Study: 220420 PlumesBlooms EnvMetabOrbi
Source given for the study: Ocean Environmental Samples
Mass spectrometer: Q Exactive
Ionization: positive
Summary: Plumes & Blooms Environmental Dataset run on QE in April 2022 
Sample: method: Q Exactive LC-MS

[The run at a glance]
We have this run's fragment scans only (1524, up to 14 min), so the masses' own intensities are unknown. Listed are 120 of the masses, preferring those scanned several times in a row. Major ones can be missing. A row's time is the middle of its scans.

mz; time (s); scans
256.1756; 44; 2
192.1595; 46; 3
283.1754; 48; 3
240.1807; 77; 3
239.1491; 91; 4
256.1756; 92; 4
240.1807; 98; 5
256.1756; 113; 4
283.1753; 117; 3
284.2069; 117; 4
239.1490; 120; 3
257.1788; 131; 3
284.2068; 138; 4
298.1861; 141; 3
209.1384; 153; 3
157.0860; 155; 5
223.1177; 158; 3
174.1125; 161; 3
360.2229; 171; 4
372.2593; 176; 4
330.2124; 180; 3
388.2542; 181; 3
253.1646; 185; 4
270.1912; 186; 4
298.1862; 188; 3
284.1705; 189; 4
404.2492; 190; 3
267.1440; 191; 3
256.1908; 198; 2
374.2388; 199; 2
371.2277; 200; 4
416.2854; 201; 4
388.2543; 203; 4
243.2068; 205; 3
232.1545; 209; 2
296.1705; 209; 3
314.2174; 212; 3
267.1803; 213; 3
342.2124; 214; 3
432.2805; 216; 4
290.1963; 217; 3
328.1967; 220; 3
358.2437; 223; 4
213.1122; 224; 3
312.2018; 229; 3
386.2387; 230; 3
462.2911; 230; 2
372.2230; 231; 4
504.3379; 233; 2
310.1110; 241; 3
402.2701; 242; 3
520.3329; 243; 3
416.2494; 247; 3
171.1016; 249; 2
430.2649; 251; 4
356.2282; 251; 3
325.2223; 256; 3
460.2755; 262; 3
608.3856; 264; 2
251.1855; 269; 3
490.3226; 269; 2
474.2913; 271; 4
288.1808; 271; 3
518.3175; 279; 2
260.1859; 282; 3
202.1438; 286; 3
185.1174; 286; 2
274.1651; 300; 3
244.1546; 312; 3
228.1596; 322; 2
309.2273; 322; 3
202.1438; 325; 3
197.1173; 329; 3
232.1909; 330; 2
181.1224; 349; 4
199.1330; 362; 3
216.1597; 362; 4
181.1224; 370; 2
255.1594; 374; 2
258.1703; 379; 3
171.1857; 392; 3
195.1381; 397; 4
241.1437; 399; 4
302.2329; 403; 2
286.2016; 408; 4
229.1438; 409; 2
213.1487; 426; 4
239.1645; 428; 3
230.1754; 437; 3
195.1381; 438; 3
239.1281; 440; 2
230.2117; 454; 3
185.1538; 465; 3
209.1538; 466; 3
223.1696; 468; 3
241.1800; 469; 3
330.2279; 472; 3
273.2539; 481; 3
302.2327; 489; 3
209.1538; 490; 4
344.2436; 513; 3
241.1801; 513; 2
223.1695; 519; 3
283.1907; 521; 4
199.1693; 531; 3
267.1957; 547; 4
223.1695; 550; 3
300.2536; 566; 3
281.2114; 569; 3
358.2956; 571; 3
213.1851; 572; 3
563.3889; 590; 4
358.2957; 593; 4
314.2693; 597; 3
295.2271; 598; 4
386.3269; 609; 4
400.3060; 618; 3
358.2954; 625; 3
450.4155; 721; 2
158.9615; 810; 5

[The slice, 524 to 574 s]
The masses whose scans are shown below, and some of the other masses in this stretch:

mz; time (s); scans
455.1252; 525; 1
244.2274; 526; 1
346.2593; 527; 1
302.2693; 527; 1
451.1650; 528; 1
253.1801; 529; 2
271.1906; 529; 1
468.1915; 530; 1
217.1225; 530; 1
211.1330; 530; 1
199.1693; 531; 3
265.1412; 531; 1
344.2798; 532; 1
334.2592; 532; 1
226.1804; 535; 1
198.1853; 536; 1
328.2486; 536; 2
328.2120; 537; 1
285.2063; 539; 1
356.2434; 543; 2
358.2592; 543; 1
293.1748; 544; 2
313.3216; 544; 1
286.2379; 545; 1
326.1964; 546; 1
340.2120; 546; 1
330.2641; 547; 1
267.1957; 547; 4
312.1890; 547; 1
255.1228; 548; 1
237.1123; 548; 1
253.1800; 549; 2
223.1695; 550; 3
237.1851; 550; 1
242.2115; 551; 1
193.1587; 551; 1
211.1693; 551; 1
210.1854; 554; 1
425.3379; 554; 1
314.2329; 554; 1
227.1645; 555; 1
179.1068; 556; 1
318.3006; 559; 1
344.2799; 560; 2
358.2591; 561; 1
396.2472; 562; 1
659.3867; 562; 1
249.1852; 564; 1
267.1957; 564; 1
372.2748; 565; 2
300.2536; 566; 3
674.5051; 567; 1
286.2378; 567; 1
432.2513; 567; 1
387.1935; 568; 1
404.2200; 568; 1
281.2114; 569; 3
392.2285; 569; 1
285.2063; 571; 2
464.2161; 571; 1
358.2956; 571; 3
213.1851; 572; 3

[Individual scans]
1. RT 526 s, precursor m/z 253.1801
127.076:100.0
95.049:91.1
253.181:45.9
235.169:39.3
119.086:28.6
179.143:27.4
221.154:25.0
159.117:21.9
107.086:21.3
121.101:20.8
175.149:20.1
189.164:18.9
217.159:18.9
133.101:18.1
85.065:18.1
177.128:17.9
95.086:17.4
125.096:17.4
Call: Composition C15H25O3+; not identified further. Confidence 1.00.

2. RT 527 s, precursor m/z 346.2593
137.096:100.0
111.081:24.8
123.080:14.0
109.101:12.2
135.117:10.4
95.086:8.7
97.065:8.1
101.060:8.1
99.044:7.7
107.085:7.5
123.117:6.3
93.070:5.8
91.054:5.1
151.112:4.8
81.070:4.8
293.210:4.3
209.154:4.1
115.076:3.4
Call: Tentative composition C18H36NO5+. Confidence 0.54.

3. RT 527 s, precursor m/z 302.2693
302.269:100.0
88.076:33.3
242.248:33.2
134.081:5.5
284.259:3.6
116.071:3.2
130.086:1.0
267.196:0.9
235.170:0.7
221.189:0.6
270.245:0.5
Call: Composition C17H36NO3+; not identified further. Confidence 1.00. Likely class: Carboxylic acids and derivatives.

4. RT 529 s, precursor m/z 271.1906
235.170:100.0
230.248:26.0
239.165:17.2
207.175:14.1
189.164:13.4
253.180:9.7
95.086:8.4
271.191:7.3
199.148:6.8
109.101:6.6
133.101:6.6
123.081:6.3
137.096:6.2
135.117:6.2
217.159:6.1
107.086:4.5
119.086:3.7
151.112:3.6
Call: Composition C15H27O4+; not identified further. Confidence 1.00.

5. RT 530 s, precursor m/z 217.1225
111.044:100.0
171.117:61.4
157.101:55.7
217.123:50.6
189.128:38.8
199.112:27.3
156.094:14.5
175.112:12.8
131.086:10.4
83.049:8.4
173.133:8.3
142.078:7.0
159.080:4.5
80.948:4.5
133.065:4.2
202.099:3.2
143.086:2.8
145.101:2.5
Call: Composition C14H17O2+; not identified further. Confidence 1.00.

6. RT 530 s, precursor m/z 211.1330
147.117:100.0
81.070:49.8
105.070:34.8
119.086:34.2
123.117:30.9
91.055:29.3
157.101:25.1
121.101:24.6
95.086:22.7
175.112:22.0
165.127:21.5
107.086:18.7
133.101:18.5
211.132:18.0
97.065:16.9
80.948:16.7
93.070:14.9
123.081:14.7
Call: Level 3: related to FA 12:2;O2, with -H2O (-18.0106 Da). Ion formula C12H19O3+. The link is tentative.

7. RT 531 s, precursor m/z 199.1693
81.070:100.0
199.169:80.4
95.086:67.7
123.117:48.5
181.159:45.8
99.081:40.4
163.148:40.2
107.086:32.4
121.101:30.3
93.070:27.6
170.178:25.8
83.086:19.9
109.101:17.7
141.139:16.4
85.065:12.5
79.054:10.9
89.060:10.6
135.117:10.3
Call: Composition C12H23O2+; not identified further. Confidence 1.00.

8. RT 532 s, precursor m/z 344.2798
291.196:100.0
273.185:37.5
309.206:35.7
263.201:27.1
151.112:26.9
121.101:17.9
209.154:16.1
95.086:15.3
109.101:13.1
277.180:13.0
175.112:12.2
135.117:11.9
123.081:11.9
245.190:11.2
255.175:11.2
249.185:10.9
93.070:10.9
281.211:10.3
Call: Composition C19H38NO4+; not identified further. This ion alone may not settle the call. Much of the strong signal is not assigned to this ion.

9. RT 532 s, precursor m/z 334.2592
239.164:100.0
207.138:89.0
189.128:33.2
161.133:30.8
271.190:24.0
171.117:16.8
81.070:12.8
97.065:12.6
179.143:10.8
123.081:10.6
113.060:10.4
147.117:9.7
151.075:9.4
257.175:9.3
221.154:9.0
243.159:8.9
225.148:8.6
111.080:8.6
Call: Likely formula C17H32O5 ([M+NH4]+, ion C17H36NO5+). Confidence 0.95.

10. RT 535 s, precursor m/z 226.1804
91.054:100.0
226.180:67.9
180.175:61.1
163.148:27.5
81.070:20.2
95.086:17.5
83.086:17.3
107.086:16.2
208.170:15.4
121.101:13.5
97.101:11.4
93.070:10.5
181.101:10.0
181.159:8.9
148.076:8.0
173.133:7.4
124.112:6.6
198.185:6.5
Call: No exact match. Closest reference: Brassylic acid, O=C(O)CCCCCCCCCCCC(=O)O ([M+H-H2O]+ 227.1642), shifted by -0.9840 (+HN -O). That gives C13H24NO2+. Treat the relationship as a lead only.

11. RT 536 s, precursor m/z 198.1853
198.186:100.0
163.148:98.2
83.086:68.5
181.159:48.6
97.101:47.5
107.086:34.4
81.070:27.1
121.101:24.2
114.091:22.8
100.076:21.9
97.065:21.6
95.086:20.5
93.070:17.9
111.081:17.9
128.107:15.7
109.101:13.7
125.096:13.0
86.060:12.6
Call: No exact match. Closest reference: 3-hydroxylauric acid, CCCCCCCCCC(O)CC(=O)O ([M+H-H2O]+ 199.1693), shifted by -0.9840 (+HN -O). Ion formula C12H24NO+. Reads as O replaced by NH (such as acid to amide).

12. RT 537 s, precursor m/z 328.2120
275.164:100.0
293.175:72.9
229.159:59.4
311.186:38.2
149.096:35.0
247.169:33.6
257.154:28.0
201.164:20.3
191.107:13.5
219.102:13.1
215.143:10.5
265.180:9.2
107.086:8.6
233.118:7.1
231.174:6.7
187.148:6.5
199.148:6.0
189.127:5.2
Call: Likely formula C17H26O5 ([M+NH4]+, ion C17H30NO5+). Confidence 1.00.

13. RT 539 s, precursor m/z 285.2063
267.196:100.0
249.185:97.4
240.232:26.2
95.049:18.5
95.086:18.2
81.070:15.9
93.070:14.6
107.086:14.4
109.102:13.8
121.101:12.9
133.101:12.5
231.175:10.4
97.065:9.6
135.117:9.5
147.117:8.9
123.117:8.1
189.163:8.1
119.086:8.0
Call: Composition C16H29O4+; not identified further. Confidence 1.00.

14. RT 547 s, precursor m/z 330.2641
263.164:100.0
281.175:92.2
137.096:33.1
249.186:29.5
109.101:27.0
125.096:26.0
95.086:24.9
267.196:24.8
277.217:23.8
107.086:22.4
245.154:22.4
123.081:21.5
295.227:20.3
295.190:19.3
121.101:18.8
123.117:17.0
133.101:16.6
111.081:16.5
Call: Neutral losses: H2O + NH3 to 295.227. Likely formula C18H32O4 ([M+NH4]+, ion C18H36NO4+). Confidence 0.93.

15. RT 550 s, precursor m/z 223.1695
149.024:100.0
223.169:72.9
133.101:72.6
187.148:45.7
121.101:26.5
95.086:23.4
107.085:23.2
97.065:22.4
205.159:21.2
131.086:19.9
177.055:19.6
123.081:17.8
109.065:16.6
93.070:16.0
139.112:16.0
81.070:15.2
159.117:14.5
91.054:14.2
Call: Neutral losses: H2O to 205.159, 2 H2O to 187.148. Composition C14H23O2+; not identified further. Confidence 1.00.

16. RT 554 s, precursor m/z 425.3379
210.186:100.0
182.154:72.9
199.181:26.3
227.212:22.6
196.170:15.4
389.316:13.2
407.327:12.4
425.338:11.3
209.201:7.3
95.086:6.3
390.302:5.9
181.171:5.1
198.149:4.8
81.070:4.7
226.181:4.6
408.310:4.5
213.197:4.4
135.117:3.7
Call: Likely formula C24H44N2O4 ([M+H]+, ion C24H45N2O4+). Confidence 0.71.

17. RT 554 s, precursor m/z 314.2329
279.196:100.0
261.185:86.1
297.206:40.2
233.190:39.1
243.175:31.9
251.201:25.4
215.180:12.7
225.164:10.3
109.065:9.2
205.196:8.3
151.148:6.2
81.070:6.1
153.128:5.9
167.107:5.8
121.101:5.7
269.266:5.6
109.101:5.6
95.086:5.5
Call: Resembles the [M+NH4]+ spectrum of Isolactarorufin (CC1(C)CC2C(C1)C(C)(O)C13CC1(COC3=O)C2O, m/z 284.1856); the precursor differs by +C2H6. So [M+NH4]+ of C17H28O4. Treat the relationship as a lead only.

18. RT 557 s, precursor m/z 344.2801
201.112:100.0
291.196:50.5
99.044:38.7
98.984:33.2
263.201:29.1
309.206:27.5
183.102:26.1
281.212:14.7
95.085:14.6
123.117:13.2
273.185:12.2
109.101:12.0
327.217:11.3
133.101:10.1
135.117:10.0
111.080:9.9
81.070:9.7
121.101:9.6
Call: Tentative composition C19H38NO4+. Confidence 0.77.

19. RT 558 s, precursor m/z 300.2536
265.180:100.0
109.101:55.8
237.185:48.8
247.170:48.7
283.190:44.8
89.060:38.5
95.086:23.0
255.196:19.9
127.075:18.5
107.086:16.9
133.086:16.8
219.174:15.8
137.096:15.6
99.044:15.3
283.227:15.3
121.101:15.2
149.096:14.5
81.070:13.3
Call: Neutral losses: NH3 to 283.227, C2H7N to 255.196. Composition C17H34NO3+; not identified further. Confidence 0.98.

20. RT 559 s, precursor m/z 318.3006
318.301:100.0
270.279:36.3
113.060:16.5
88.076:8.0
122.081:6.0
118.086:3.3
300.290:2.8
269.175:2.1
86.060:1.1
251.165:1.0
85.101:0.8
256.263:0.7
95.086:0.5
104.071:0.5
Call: Composition C18H40NO3+; not identified further. Confidence 0.99.
Possible structures for C18H39NO3 [M+H]+ (probability): 27% N,N-bis(2-hydroxyethyl)tetradecan-1-amine oxide, CCCCCCCCCCCCCC[N+]([O-])(CCO)CCO; 73% other

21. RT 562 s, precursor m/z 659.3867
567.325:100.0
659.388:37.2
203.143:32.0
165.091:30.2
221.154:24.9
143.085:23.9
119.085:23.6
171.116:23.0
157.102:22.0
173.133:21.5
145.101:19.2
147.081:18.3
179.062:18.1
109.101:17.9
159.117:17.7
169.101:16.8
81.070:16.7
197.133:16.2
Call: Low-mass fragments fit 173.133 C13H17+, 165.091 C10H13O2+, 157.102 C12H13+, 143.085 C11H11+, 119.085 C9H11+. Formula candidates: C41H56O5P+ 0.23.

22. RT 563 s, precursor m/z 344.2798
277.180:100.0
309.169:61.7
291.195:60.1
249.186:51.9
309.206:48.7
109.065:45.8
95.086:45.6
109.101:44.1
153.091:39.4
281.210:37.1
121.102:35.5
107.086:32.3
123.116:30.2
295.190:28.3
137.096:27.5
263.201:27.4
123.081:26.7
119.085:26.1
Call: Tentative composition C19H38NO4+. Confidence 0.56.

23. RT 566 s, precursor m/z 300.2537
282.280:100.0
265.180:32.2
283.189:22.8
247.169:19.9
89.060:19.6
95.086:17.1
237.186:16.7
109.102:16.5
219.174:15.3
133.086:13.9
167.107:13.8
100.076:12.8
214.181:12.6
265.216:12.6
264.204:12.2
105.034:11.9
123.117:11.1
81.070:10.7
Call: Neutral losses: H2O + NH3 to 265.216. Tentative composition C17H34NO3+.

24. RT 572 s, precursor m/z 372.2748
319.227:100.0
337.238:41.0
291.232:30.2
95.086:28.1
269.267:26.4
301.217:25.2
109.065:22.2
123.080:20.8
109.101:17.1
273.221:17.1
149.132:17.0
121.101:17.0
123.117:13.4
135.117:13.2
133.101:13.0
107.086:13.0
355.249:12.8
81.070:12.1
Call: Level 3: related to the [M+NH4]+ ion of Neodihydroprotolichesterinic acid, CC1C(=O)OC(CCCCCCCCCC(C)(C)C)C1C(=O)O, with +CO (+27.9949 Da). Likely C20H34O5, observed as [M+NH4]+. The scaffold is a hypothesis.

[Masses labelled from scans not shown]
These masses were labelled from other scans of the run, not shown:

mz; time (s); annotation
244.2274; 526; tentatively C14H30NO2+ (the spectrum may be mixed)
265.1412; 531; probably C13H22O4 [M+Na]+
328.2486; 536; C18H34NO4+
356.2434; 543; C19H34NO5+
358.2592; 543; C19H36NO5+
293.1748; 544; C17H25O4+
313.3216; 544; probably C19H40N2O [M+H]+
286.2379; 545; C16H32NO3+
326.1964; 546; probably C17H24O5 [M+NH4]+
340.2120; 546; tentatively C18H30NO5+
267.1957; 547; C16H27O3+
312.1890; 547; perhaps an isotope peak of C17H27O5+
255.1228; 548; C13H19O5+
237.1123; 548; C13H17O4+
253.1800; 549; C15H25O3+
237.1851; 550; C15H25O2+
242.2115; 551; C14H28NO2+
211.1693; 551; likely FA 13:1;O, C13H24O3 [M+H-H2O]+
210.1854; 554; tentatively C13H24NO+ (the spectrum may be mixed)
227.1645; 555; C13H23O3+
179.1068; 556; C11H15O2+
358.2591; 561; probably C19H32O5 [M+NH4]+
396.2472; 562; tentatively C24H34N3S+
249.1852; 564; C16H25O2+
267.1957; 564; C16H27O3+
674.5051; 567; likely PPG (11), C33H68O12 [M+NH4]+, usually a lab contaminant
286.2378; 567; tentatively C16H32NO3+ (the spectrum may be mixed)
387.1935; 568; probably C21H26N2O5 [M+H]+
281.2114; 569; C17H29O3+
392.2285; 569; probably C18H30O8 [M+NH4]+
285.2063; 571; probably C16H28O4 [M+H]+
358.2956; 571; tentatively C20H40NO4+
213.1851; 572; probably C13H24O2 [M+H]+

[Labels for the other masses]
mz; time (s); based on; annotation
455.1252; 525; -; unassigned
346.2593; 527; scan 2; tentatively C18H36NO5+
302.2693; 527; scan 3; C17H36NO3+
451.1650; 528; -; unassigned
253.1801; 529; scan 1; C15H25O3+
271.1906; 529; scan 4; C15H27O4+
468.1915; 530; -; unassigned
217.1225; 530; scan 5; C14H17O2+
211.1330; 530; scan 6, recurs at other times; C12H19O3+ (perhaps background, or a peak's tail)
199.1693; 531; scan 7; C12H23O2+
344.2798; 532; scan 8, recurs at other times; probably C19H38NO4+ (the spectrum may be mixed) (perhaps background, or a peak's tail)
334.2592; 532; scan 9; probably C17H32O5 [M+NH4]+
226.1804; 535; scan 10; C13H24NO2+
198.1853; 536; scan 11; C12H24NO+
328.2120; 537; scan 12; probably C17H26O5 [M+NH4]+
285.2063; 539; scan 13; C16H29O4+
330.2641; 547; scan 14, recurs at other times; probably C18H32O4 [M+NH4]+ (perhaps background, or a peak's tail)
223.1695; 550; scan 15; C14H23O2+
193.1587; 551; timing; probably [M+H-2H2O]+ of the molecule that gives 211.1693 (likely FA 13:1;O)
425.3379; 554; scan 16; probably C24H44N2O4 [M+H]+
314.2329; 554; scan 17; probably C17H28O4 [M+NH4]+
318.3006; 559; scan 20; C18H40NO3+
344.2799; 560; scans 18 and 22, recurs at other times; tentatively C19H38NO4+ (perhaps background, or a peak's tail)
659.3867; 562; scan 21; unassigned
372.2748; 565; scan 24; probably C20H34O5 [M+NH4]+
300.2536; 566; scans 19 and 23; C17H34NO3+
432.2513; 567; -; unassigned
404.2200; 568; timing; probably [M+NH4]+ of the molecule that gives 387.1935 (C21H26N2O5)
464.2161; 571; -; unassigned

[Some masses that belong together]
- At 551 s, 2 masses probably come from one molecule, likely FA 13:1;O (C13H24O3): 211.1693 [M+H-H2O]+ and 193.1587 [M+H-2H2O]+.
- At 568 s, 2 masses probably come from one molecule, C21H26N2O5: 387.1935 [M+H]+ and 404.2200 [M+NH4]+.